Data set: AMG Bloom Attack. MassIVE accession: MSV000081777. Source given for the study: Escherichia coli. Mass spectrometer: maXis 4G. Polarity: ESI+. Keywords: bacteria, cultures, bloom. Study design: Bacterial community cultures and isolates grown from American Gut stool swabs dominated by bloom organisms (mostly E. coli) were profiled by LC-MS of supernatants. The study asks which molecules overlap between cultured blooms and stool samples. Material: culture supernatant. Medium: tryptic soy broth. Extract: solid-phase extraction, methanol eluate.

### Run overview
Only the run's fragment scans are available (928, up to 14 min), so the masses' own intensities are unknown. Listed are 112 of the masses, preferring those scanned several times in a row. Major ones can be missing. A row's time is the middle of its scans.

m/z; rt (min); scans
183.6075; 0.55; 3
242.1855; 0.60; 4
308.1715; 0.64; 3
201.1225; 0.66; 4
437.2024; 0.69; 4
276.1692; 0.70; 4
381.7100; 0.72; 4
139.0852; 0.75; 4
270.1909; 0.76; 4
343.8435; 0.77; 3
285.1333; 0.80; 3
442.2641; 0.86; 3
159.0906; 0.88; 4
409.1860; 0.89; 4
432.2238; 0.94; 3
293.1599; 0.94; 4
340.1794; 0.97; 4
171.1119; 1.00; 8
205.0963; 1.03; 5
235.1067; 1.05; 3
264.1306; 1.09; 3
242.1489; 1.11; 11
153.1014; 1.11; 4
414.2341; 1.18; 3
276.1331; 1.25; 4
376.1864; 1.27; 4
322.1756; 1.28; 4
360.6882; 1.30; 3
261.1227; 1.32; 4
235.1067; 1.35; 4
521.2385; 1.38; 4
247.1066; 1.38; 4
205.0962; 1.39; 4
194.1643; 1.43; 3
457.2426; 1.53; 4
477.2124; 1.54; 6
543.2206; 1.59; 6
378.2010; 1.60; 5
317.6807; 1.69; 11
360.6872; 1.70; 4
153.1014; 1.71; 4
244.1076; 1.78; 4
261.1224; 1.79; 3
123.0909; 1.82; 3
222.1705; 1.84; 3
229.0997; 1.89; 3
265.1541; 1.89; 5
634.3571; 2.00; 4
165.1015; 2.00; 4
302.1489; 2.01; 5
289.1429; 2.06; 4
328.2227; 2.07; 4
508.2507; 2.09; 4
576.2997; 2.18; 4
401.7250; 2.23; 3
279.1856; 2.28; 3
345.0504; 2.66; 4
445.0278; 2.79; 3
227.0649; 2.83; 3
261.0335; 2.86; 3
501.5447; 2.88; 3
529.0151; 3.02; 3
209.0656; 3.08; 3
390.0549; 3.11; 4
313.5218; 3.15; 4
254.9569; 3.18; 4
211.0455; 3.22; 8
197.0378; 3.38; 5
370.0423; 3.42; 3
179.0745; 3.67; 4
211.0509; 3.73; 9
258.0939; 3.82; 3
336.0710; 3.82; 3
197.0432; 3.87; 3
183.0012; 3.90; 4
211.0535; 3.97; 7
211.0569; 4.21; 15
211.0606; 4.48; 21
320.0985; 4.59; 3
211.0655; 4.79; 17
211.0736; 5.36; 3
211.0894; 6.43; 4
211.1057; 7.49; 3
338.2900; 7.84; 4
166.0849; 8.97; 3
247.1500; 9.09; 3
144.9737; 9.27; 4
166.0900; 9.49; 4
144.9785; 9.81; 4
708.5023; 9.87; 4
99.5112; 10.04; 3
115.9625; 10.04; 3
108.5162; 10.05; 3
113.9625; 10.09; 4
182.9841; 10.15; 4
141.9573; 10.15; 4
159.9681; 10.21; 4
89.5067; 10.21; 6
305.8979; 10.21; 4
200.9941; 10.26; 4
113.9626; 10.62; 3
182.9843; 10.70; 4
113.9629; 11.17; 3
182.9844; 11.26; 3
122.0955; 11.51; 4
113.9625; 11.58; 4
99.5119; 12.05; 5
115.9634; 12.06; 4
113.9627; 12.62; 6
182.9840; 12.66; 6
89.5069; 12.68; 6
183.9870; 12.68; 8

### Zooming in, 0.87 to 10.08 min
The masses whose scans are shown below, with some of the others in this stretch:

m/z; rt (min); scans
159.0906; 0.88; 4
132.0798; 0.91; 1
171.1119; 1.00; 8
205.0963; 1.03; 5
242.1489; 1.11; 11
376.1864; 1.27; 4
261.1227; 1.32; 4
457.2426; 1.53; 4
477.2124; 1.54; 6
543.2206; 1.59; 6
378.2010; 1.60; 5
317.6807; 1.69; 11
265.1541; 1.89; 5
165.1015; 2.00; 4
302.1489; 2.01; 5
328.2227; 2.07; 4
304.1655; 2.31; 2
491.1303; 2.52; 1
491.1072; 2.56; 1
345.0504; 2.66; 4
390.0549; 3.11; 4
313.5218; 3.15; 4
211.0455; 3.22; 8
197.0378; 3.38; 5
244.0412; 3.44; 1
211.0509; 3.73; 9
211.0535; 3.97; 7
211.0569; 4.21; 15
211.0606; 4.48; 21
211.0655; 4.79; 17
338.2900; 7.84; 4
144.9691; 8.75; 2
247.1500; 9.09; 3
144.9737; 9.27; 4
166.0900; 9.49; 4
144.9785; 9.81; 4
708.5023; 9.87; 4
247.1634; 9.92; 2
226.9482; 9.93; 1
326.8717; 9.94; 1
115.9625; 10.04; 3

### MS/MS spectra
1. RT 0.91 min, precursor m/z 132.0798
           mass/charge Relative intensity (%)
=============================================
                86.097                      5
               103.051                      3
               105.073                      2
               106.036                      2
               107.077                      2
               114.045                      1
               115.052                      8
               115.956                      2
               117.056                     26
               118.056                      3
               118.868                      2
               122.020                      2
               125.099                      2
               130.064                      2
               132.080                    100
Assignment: Composition C9H10N+; not identified further. A better scan would help confirm this.
Assigned peaks: 115.052 C9H7+ loss of NH3 | 132.080 C9H10N+ precursor

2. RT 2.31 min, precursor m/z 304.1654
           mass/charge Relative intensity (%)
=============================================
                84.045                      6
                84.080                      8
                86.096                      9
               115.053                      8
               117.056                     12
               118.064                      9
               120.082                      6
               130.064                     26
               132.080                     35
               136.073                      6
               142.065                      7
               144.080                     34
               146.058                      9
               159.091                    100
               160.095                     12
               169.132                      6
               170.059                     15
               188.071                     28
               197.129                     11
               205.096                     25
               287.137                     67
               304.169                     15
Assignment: [M+H]+ of C16H21N3O3; a weak lead is tryptophylvaline, CC(C)C(NC(=O)C(N)Cc1c[nH]c2ccccc12)C(=O)O or something close to it. Class: Carboxylic acids and derivatives.
Assigned peaks: 84.045 C4H6NO+ | 84.080 C5H10N+ | 86.096 C5H12N+ | 115.053 C9H7+ loss of C7H15N3O3 | 117.056 C5H9O3+ loss of C11H13N3 | 118.064 C8H8N+ loss of C8H14N2O3 | 120.082 C8H10N+ loss of C8H12N2O3 | 130.064 C9H8N+ loss of C7H14N2O3 | 132.080 C9H10N+ loss of C7H12N2O3 | 142.065 C10H8N+ loss of C6H14N2O3 | 144.080 C10H10N+ loss of C6H12N2O3 | 146.058 C9H8NO+ loss of C7H14N2O2 | 159.091 C10H11N2+ loss of C6H11NO3 | 169.132 C9H17N2O+ loss of C7H5NO2 | 170.059 C11H8NO+ loss of C5H14N2O2 | 188.071 C11H10NO2+ loss of C5H12N2O | 197.129 C10H17N2O2+ loss of C6H5NO | 205.096 C11H13N2O2+ loss of C5H9NO | 287.137 C16H19N2O3+ loss of NH3

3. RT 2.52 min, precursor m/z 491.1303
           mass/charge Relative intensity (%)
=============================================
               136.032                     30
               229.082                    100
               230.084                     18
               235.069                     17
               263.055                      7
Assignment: Tentative formulas, best first: C22H23N2O11+ 0.18.

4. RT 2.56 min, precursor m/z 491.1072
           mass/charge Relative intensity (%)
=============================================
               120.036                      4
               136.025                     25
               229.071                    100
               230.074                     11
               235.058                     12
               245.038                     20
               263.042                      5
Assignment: Tentative formulas, best first: C17H23N4O11S+ 0.08.

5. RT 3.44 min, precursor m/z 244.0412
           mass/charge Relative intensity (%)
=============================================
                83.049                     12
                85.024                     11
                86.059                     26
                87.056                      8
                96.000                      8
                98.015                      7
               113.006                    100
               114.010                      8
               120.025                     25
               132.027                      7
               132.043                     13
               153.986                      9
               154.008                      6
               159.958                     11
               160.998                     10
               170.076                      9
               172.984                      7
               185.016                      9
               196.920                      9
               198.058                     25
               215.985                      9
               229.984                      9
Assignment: Fragments with one fitting formula: 87.056 C3H7N2O+, 86.059 C4H8NO+.

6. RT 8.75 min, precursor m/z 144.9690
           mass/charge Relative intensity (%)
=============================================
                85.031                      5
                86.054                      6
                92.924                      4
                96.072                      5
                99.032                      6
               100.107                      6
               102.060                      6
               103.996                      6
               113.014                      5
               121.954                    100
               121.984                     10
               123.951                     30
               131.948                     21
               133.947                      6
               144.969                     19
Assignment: Reads as inorganic or metal-containing ion.

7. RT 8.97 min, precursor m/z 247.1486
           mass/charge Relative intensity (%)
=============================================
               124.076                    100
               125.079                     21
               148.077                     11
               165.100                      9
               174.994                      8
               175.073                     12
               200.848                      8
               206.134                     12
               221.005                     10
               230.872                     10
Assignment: The ion at 124.076 would be the monomer if this is a proton-bound dimer. Tentative formulas, best first: C11H23N2O2S+ 0.09.

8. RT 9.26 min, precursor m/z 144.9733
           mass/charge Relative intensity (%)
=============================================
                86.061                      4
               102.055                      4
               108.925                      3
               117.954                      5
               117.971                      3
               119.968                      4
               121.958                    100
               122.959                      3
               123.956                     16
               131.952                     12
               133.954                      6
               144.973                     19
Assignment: Reads as inorganic or metal-containing ion.

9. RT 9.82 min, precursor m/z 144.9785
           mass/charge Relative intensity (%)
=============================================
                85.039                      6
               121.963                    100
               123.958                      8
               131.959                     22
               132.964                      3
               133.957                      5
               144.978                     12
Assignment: Reads as inorganic or metal-containing ion. A better scan would help confirm this.

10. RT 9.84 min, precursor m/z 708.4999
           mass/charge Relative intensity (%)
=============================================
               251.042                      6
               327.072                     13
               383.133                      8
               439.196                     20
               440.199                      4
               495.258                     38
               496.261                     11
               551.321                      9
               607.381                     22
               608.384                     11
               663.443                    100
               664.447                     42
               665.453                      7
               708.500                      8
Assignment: Mass differences fit C2H7N to 663.443. Tentative formulas, best first: C40H70NO9+ 0.09.

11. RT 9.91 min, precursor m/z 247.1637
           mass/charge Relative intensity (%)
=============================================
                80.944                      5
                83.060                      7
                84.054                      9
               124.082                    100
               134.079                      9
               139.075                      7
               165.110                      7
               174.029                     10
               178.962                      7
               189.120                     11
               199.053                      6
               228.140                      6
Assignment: Ion formula probably C11H23N2O4+. A better scan would help confirm this. Much of the strong signal is not assigned to this ion.

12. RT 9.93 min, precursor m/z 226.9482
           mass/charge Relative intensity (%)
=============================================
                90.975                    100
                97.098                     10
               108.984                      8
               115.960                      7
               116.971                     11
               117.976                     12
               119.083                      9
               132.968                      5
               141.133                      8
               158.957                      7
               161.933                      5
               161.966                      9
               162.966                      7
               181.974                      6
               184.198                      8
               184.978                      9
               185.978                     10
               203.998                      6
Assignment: Reads as inorganic or metal-containing ion. A better scan would help confirm this.

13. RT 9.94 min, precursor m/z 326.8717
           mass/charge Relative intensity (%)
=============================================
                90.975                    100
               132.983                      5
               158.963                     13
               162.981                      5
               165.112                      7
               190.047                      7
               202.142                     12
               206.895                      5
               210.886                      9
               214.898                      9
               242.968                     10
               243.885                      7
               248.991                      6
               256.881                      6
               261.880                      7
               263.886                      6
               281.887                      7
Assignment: Reads as inorganic or metal-containing ion. A better scan would help confirm this.

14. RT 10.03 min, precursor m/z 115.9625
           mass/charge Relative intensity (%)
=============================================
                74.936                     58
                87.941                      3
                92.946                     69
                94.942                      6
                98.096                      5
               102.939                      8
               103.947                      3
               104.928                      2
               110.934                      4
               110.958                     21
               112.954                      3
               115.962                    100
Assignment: Reads as inorganic or metal-containing ion.

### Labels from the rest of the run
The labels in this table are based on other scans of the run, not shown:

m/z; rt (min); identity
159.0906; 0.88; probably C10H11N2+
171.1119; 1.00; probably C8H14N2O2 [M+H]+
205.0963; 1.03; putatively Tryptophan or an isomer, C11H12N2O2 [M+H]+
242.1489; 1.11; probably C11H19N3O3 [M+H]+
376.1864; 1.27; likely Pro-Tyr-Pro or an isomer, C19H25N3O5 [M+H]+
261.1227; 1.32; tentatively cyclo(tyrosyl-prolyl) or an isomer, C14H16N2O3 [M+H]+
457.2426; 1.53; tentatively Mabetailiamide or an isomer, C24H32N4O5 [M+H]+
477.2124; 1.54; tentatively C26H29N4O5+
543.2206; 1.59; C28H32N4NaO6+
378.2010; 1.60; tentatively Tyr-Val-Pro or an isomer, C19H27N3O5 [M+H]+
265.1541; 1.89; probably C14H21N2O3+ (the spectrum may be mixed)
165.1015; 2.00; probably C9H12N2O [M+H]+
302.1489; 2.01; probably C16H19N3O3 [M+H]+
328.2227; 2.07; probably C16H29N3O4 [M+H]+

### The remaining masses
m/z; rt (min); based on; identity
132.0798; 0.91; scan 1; probably C9H10N+
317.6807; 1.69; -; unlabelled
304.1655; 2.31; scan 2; tentatively tryptophylvaline or an isomer, C16H21N3O3 [M+H]+
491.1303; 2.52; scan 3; unlabelled
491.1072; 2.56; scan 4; unlabelled
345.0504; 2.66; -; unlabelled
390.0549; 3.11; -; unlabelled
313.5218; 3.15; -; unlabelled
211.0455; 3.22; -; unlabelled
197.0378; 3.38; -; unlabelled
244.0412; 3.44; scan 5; unlabelled
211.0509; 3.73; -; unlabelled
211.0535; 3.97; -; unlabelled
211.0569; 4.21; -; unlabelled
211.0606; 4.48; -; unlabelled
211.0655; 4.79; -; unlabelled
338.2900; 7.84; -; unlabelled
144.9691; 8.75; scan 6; probably an inorganic or metal-containing ion
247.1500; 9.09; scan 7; unlabelled
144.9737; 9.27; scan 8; probably an inorganic or metal-containing ion
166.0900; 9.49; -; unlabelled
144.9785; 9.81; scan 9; probably an inorganic or metal-containing ion
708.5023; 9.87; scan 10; unlabelled
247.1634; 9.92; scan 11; tentatively C11H23N2O4+ (the spectrum may be mixed)
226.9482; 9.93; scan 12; probably an inorganic or metal-containing ion
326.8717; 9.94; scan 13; probably an inorganic or metal-containing ion
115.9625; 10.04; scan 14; probably an inorganic or metal-containing ion